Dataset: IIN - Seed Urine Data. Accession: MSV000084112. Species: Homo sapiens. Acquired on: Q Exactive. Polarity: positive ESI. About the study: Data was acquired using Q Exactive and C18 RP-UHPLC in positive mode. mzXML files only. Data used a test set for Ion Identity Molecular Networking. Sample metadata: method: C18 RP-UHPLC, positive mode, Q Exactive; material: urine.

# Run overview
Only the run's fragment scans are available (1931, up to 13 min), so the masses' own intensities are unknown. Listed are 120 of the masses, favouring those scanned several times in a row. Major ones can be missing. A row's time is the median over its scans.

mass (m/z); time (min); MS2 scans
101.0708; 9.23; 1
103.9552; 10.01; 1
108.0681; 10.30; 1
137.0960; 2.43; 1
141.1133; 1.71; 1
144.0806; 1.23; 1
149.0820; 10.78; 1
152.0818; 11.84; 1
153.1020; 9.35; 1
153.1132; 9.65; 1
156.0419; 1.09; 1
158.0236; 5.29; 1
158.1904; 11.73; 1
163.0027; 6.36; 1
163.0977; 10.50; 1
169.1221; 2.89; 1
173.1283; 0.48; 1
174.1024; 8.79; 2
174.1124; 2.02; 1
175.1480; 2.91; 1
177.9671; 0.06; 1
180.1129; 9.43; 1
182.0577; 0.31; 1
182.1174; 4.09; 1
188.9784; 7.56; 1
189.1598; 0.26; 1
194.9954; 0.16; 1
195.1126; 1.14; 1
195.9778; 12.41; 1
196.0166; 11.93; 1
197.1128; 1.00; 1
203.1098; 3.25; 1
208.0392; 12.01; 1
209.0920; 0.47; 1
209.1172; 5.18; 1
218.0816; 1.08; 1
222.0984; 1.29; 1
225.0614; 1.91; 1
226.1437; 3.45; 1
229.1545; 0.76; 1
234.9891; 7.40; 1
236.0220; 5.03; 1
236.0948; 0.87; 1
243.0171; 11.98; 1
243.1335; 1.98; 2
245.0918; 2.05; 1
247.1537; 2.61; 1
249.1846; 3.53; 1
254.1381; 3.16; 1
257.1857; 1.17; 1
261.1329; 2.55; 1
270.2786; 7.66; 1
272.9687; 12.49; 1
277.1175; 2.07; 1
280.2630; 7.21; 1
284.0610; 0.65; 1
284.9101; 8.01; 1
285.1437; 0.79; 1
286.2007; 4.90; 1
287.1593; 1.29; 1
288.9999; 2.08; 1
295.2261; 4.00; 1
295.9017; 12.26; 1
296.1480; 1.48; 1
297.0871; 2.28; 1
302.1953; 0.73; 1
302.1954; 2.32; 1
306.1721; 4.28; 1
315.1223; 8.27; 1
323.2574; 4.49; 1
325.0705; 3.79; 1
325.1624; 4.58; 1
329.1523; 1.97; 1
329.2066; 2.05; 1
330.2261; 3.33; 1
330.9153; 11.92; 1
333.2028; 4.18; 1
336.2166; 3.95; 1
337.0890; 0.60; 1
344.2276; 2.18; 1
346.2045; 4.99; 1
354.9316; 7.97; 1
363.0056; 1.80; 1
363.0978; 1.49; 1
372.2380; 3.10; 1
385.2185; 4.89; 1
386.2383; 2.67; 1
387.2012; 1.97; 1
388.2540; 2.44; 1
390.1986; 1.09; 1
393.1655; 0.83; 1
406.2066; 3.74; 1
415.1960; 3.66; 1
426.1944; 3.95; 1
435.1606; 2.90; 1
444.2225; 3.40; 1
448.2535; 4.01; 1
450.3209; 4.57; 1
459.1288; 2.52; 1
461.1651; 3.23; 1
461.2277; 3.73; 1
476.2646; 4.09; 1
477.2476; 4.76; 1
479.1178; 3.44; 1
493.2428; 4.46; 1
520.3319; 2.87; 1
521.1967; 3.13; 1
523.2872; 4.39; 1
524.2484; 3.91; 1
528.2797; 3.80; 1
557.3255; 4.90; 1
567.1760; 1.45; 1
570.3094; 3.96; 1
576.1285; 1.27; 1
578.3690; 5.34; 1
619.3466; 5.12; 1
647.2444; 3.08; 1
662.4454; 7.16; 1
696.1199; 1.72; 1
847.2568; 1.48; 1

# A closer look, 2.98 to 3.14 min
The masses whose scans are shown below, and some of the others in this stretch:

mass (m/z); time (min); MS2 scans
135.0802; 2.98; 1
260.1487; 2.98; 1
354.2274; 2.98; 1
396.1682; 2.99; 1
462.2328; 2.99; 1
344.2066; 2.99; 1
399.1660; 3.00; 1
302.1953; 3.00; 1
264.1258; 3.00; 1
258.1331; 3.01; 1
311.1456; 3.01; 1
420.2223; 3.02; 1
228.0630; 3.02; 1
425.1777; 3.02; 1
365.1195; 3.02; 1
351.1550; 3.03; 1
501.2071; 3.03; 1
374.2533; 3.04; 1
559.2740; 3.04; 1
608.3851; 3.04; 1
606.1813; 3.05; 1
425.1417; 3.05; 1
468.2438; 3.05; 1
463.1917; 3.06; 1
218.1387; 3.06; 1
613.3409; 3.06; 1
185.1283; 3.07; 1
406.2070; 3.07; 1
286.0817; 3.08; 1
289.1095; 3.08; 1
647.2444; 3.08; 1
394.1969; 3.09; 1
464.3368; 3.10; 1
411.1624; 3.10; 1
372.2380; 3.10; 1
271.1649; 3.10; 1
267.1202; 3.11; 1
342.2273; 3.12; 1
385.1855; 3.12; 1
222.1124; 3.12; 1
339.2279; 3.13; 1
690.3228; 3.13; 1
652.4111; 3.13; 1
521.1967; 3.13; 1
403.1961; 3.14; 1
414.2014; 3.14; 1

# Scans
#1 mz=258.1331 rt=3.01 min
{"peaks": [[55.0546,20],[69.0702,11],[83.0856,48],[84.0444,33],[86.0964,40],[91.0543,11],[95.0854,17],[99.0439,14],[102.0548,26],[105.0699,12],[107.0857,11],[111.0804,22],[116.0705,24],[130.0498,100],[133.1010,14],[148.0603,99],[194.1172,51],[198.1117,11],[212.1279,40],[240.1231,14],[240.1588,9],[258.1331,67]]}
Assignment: C12H20NO5+; most likely C12H19NO5 as [M+H]+. No structure assigned. Likely class: Carboxylic acids and derivatives.
Assigned peaks:
258.1331 C12H20NO5+ (precursor)
240.1231 C12H18NO4+ (H2O lost)
212.1279 C11H18NO3+ (CH2O2 lost)
198.1117 C10H16NO3+ (C2H4O2 lost)
194.1172 C11H16NO2+ (CH2O2 + H2O lost)
148.0603 C5H10NO4+
133.1010 C10H13+
130.0498 C5H8NO3+
116.0705 C5H10NO2+
111.0804 C7H11O+
107.0857 C8H11+
105.0699 C8H9+
102.0548 C4H8NO2+
99.0439 C5H7O2+
95.0854 C7H11+
91.0543 C7H7+
86.0964 C5H12N+
84.0444 C4H6NO+
83.0856 C6H11+
69.0702 C5H9+
55.0546 C4H7+
Chance of each structure for C12H19NO5 [M+H]+:
2-[[(E)-hept-2-enoyl]amino]pentanedioic acid, CCCCC=CC(=O)NC(CCC(=O)O)C(=O)O 0.18
CCC(C)C(NC(=O)CC=CCC(=O)O)C(=O)O (in silico) 0.03
none of these 0.79

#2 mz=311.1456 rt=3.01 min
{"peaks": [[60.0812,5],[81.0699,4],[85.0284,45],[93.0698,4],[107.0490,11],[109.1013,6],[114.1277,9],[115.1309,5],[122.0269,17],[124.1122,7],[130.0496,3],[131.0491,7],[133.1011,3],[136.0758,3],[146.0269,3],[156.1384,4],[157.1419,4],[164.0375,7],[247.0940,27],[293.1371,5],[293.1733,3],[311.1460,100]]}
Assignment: C14H24NaO6+; most likely C14H24O6 as [M+Na]+. No structure assigned.
Assigned peaks:
311.1460 C14H24NaO6+ (precursor)
293.1371 C14H22NaO5+ (H2O lost)
133.1011 C10H13+
131.0491 C9H7O+
109.1013 C8H13+
107.0490 C7H7O+
93.0698 C7H9+
85.0284 C4H5O2+
81.0699 C6H9+

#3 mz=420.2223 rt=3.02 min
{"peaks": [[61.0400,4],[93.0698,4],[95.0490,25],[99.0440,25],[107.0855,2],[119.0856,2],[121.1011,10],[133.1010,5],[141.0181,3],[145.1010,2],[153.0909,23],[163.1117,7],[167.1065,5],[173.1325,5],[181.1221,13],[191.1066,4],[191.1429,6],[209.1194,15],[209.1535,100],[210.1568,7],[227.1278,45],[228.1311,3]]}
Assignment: C19H34NO9+; most likely C19H30O9 as [M+NH4]+. No structure assigned. A better scan would help confirm this.
Assigned peaks:
227.1278 C12H19O4+
209.1535 C13H21O2+
209.1194 C15H15N+•
191.1429 C13H19O+
181.1221 C11H17O2+
173.1325 C13H17+
167.1065 C10H15O2+
163.1117 C11H15O+
153.0909 C9H13O2+
133.1010 C10H13+
121.1011 C9H13+
99.0440 C5H7O2+
95.0490 C6H7O+
93.0698 C7H9+

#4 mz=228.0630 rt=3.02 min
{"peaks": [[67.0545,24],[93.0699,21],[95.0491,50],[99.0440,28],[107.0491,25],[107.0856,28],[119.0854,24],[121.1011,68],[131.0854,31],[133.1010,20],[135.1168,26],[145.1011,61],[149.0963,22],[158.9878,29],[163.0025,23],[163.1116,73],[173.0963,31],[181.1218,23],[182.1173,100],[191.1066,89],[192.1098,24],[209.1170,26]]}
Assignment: The ion is C11H11NNaO3+. This ion alone may not settle the call. Some main peaks are unassigned, so the spectrum may be mixed.

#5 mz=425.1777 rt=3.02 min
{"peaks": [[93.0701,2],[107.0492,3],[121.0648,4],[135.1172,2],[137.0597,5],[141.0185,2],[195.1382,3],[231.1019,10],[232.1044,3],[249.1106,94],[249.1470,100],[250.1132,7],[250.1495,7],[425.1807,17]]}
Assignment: Elutes with scan 3, and together they fit one molecule, C19H30O9, as [M+NH4]+ there and [M+Na]+ here. The ion is then C19H30NaO9+.
Assigned peaks:
425.1807 C19H30NaO9+ (precursor)
249.1470 C13H22NaO3+
249.1106 C12H18NaO4+
231.1019 C14H15O3+
137.0597 C8H9O2+

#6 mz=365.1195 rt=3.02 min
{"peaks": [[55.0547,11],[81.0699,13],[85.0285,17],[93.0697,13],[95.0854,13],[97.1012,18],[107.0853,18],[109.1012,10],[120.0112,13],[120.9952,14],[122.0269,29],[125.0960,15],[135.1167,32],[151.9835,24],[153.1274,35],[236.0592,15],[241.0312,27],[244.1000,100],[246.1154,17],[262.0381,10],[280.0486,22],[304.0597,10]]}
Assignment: C14H25N2O5S2+; most likely C14H24N2O5S2 as [M+H]+. No structure assigned.
Assigned peaks:
246.1154 C11H20NO3S+
244.1000 C11H18NO3S+
241.0312 C6H13N2O4S2+
236.0592 C8H14NO5S+
153.1274 C10H17O+
151.9835 C3H6NO2S2+
135.1167 C10H15+
125.0960 C8H13O+
122.0269 C3H8NO2S+
120.9952 C3H5O3S+
120.0112 C3H6NO2S+
109.1012 C8H13+
107.0853 C8H11+
97.1012 C7H13+
95.0854 C7H11+
93.0697 C7H9+
85.0285 C4H5O2+
81.0699 C6H9+
55.0547 C4H7+

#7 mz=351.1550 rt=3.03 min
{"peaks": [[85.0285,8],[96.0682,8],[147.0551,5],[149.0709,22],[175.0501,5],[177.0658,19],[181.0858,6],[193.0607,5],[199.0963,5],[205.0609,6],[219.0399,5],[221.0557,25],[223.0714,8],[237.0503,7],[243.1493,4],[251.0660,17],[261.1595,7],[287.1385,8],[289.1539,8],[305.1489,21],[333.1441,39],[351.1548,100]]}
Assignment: The ion is C17H23N2O6+.
Assigned peaks:
351.1548 C17H23N2O6+ (precursor)
333.1441 C17H21N2O5+ (H2O lost)
305.1489 C16H21N2O4+ (CH2O2 lost)
289.1539 C16H21N2O3+ (CH2O3 lost)
287.1385 C16H19N2O3+ (CH2O2 + H2O lost)
261.1595 C15H21N2O2+ (C2H2O4 lost)
251.0660 C11H11N2O5+
243.1493 C15H19N2O+
237.0503 C10H9N2O5+
223.0714 C10H11N2O4+
221.0557 C10H9N2O4+
219.0399 C10H7N2O4+
205.0609 C10H9N2O3+
199.0963 C10H15O4+
193.0607 C9H9N2O3+
181.0858 C10H13O3+
177.0658 C9H9N2O2+
175.0501 C9H7N2O2+
149.0709 C8H9N2O+
147.0551 C8H7N2O+
85.0285 C4H5O2+

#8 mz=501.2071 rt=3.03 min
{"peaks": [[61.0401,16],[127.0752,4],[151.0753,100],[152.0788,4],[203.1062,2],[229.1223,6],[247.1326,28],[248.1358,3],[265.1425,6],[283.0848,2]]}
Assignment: Formula candidates: C22H33N2O11+ 0.48.

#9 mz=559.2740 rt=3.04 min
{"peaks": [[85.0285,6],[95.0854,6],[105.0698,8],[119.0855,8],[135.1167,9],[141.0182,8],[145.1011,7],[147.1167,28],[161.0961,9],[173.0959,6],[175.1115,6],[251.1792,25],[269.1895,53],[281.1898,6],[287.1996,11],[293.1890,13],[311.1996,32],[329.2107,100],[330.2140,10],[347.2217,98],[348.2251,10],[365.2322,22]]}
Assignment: C27H43O12+; most likely C27H42O12 as [M+H]+. No structure assigned. Likely class: Steroids and steroid derivatives.
Assigned peaks:
365.2322 C21H33O5+
347.2217 C21H31O4+
329.2107 C21H29O3+
293.1890 C21H25O+
287.1996 C19H27O2+
281.1898 C20H25O+
269.1895 C19H25O+
251.1792 C19H23+
175.1115 C12H15O+
173.0959 C12H13O+
161.0961 C11H13O+
147.1167 C11H15+
145.1011 C11H13+
141.0182 C6H5O4+
135.1167 C10H15+
119.0855 C9H11+
105.0698 C8H9+
95.0854 C7H11+
85.0285 C4H5O2+

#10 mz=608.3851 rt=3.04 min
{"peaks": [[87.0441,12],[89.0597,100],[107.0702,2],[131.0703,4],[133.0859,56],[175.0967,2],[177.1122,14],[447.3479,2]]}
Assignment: Tentative: HO-PEG13-OH (C26H54O14, [M+NH4]+), C(COCCOCCOCCO)OCCOCCOCCOCCOCCOCCOCCOCCOCCO, or a close isomer.
Assigned peaks:
177.1122 C8H17O4+
133.0859 C6H13O3+
89.0597 C4H9O2+
87.0441 C4H7O2+

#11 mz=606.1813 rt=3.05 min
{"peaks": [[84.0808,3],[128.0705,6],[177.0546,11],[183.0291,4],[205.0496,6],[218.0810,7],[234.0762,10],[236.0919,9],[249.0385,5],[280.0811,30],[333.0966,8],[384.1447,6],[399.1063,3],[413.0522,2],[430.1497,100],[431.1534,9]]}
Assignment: Losses from the precursor: C6H8O6 to 430.1497. Formula candidates: C28H32NO14+ 0.73. Under C28H32NO14+: peaks explained: 430.1497 C22H24NO8+, 384.1447 C21H22NO6+, 333.0966 C17H17O7+, 280.0811 C13H14NO6+, 249.0385 C12H9O6+, 236.0919 C12H14NO4+, 234.0762 C12H12NO4+, 218.0810 C12H12NO3+, 205.0496 C11H9O4+, 177.0546 C10H9O3+.

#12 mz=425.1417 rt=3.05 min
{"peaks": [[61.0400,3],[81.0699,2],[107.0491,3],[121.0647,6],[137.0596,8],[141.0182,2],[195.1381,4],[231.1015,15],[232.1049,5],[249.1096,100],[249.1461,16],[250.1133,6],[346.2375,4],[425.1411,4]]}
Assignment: C18H26NaO10+; most likely C18H26O10 as [M+Na]+. No structure assigned.
Assigned peaks:
425.1411 C18H26NaO10+ (precursor)
249.1461 C13H22NaO3+
249.1096 C12H18NaO4+
231.1015 C14H15O3+
137.0596 C8H9O2+
121.0647 C8H9O+

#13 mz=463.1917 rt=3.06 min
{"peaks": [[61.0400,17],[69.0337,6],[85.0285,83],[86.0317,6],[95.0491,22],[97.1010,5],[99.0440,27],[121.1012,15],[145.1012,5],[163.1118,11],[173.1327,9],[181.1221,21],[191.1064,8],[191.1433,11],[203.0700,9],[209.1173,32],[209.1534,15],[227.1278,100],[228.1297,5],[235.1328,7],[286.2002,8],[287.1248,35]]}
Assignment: Formula candidates: C19H31N2O11+ 0.84. The first would be C19H30N2O11 as [M+H]+. Under C19H31N2O11+: fragments: 287.1248 C12H19N2O6+, 286.2002 C15H28NO4+, 235.1328 C14H19O3+, 227.1278 C12H19O4+, 209.1534 C13H21O2+, 209.1173 C12H17O3+, 203.0700 C12H11O3+, 191.1433 C13H19O+, 191.1064 C12H15O2+, 181.1221 C11H17O2+, 173.1327 C13H17+, 163.1118 C11H15O+, 145.1012 C11H13+, 121.1012 C9H13+, 99.0440 C5H7O2+, 97.1010 C7H13+, 95.0491 C6H7O+, 85.0285 C4H5O2+, 69.0337 C4H5O+.

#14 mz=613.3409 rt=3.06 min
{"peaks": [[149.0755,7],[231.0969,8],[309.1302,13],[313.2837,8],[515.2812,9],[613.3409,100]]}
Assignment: Comes out with scan 10, and together they fit one molecule, C26H54O14, as [M+NH4]+ there and [M+Na]+ here. That would make the ion C26H54NaO14+.

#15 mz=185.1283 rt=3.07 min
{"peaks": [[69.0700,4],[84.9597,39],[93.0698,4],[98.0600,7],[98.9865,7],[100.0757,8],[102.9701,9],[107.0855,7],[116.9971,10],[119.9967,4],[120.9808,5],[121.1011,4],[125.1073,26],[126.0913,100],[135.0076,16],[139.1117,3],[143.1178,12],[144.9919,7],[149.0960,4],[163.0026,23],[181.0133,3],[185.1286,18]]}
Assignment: C9H17N2O2+; most likely C9H16N2O2 as [M+H]+. No structure assigned.
Assigned peaks:
185.1286 C9H17N2O2+ (precursor)
143.1178 C7H15N2O+ (C2H2O lost)
126.0913 C7H12NO+ (C2H5NO lost)
125.1073 C7H13N2+ (C2H4O2 lost)
107.0855 C8H11+ (CH6N2O2 lost)
100.0757 C5H10NO+ (C4H7NO lost)
98.0600 C5H8NO+ (C4H9NO lost)
Chance of each structure for C9H16N2O2 [M+H]+:
N-[3-(2-oxopyrrolidin-1-yl)propyl]acetamide, CC(=O)NCCCN1CCCC1=O 0.46
none of these 0.54

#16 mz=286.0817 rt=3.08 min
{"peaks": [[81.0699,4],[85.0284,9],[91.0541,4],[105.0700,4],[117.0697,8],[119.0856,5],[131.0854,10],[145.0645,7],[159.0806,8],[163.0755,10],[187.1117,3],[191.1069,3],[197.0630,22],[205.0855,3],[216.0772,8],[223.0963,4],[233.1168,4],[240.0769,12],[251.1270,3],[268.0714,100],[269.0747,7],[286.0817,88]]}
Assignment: C14H12N3O4+; most likely C14H11N3O4 as [M+H]+. No structure assigned.
Assigned peaks:
286.0817 C14H12N3O4+ (precursor)
268.0714 C14H10N3O3+ (H2O lost)
240.0769 C13H10N3O2+ (CH2O2 lost)
216.0772 C11H10N3O2+ (C3H2O2 lost)
159.0806 C11H11O+
145.0645 C10H9O+
117.0697 C9H9+
85.0284 C4H5O2+

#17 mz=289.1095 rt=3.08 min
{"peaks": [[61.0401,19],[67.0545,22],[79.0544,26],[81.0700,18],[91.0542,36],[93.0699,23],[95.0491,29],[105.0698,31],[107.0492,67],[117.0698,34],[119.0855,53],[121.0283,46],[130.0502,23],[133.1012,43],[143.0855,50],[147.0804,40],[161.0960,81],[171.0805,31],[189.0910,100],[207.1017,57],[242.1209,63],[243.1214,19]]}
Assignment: Formula candidates: C16H18ClN2O+ 0.86. The first would be C16H17ClN2O as [M+H]+. Under C16H18ClN2O+: assigned ions: 171.0805 C12H11O+, 161.0960 C11H13O+, 147.0804 C10H11O+, 143.0855 C11H11+, 133.1012 C10H13+, 119.0855 C9H11+, 117.0698 C9H9+, 107.0492 C7H7O+, 105.0698 C8H9+, 95.0491 C6H7O+, 93.0699 C7H9+, 91.0542 C7H7+, 81.0700 C6H9+, 79.0544 C6H7+, 67.0545 C5H7+.

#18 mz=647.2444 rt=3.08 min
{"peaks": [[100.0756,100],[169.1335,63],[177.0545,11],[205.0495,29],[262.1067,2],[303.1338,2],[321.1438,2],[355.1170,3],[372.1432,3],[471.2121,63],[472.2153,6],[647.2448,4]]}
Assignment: Losses from the precursor: C6H8O6 to 471.2121. By mass alone: 169.1335 C9H17N2O+, 100.0756 C5H10NO+. Formula candidates: C31H39N2O13+ 0.29.

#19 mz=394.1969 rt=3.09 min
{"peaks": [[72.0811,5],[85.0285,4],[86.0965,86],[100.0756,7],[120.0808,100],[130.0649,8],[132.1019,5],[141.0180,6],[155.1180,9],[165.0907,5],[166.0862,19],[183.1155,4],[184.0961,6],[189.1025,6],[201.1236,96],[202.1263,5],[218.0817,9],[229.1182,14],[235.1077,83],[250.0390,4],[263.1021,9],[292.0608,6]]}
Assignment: [M+H]+ of C19H27N3O6; a weak lead is Leu-Phe-Asp, CC(C)CC(N)C(=O)NC(Cc1ccccc1)C(=O)NC(CC(=O)O)C(=O)O or something close to it.
Assigned peaks:
263.1021 C13H15N2O4+
235.1077 C12H15N2O3+
229.1182 C10H17N2O4+
218.0817 C12H12NO3+
201.1236 C9H17N2O3+
189.1025 C11H13N2O+
184.0961 C9H14NO3+
166.0862 C9H12NO2+
165.0907 C10H13O2+
155.1180 C8H15N2O+
141.0180 C6H5O4+
132.1019 C6H14NO2+
130.0649 C9H8N+
120.0808 C8H10N+
100.0756 C5H10NO+
86.0965 C5H12N+
85.0285 C4H5O2+
72.0811 C4H10N+

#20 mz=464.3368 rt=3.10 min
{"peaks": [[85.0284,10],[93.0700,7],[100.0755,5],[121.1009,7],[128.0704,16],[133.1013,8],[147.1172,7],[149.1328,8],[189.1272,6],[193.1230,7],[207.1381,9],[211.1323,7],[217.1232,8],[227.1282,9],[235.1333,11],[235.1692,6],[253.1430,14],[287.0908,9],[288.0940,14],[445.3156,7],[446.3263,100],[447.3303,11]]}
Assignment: C27H46NO5+; most likely C27H45NO5 as [M+H]+. No structure assigned.
Assigned peaks:
446.3263 C27H44NO4+ (H2O lost)
253.1430 C14H21O4+
235.1692 C15H23O2+
235.1333 C14H19O3+
227.1282 C12H19O4+
217.1232 C14H17O2+
211.1323 C12H19O3+
207.1381 C13H19O2+
193.1230 C12H17O2+
189.1272 C13H17O+
149.1328 C11H17+
147.1172 C11H15+
133.1013 C10H13+
128.0704 C6H10NO2+
121.1009 C9H13+
100.0755 C5H10NO+
93.0700 C7H9+
85.0284 C4H5O2+

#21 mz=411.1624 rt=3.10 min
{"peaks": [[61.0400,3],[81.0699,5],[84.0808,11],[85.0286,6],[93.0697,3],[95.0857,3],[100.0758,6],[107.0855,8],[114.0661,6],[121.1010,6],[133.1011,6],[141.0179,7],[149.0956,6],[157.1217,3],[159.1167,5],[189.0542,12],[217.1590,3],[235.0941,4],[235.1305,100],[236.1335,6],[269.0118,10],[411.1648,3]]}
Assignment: Losses from the precursor: C6H8O6 to 235.1305. By mass alone: 133.1011 C10H13+, 121.1010 C9H13+, 114.0661 C4H8N3O+, 107.0855 C8H11+, 100.0758 C5H10NO+, 85.0286 C4H5O2+, 84.0808 C5H10N+, 81.0699 C6H9+. Formula candidates: C16H23N6O7+ 0.16.

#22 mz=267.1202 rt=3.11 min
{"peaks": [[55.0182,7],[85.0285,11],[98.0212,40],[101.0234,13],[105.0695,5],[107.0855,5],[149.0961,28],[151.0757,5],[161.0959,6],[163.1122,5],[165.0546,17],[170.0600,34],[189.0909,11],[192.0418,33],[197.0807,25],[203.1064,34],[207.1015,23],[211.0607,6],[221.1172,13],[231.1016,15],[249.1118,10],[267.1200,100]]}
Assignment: The ion is C12H20NaO5+. This ion alone may not settle the call.

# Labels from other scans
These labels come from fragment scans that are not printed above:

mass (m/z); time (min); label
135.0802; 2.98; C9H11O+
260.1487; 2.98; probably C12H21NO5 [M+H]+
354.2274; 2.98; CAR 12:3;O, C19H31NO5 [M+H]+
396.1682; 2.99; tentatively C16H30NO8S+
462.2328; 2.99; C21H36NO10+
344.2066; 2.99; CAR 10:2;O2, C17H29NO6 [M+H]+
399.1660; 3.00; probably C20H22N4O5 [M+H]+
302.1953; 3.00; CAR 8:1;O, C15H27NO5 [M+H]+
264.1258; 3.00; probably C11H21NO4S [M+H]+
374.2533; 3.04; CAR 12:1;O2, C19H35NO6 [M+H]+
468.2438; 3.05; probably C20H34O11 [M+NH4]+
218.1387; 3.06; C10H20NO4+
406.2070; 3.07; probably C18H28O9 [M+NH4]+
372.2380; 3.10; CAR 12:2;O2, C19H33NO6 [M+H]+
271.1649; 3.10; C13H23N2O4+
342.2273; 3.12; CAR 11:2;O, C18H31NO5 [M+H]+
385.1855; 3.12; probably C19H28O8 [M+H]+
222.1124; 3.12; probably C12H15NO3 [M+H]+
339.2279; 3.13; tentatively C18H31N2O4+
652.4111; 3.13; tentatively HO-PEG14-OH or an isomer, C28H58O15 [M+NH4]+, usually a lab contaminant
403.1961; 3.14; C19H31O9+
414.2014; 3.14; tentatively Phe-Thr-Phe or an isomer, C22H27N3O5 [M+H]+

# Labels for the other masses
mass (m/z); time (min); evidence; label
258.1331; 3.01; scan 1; probably C12H19NO5 [M+H]+
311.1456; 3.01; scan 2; probably C14H24O6 [M+Na]+
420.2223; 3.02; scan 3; probably C19H30O9 [M+NH4]+
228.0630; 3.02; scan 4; probably C11H11NNaO3+ (the spectrum may be mixed)
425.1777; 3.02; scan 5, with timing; probably [M+Na]+ of the molecule that gives 420.2223 (C19H30O9)
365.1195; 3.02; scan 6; probably C14H24N2O5S2 [M+H]+
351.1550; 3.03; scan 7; C17H23N2O6+
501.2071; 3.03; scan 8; unassigned
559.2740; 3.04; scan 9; probably C27H42O12 [M+H]+
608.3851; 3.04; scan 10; tentatively HO-PEG13-OH or an isomer, C26H54O14 [M+NH4]+, usually a lab contaminant
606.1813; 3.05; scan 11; unassigned
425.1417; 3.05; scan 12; probably C18H26O10 [M+Na]+
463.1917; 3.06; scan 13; unassigned
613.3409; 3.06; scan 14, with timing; probably [M+Na]+ of the molecule that gives 608.3851 (tentatively HO-PEG13-OH or an isomer), usually a lab contaminant
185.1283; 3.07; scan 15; probably C9H16N2O2 [M+H]+
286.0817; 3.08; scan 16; probably C14H11N3O4 [M+H]+
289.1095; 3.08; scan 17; unassigned
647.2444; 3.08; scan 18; unassigned
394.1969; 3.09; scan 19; tentatively Leu-Phe-Asp or an isomer, C19H27N3O6 [M+H]+
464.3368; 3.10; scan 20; probably C27H45NO5 [M+H]+
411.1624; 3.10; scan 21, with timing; probably [M+Na]+ of the molecule that gives 406.2070 (C18H28O9)
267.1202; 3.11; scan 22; probably C12H20NaO5+
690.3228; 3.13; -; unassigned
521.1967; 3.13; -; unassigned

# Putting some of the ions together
- At 3.02 min, 2 masses probably come from one molecule, C19H30O9: 420.2223 [M+NH4]+ and 425.1777 [M+Na]+.
- At 3.04 min, 2 masses probably come from one molecule, tentatively HO-PEG13-OH or an isomer (C26H54O14), usually a lab contaminant: 608.3851 [M+NH4]+ and 613.3409 [M+Na]+.
- At 3.07 min, 2 masses probably come from one molecule, C18H28O9: 406.2070 [M+NH4]+ and 411.1624 [M+Na]+.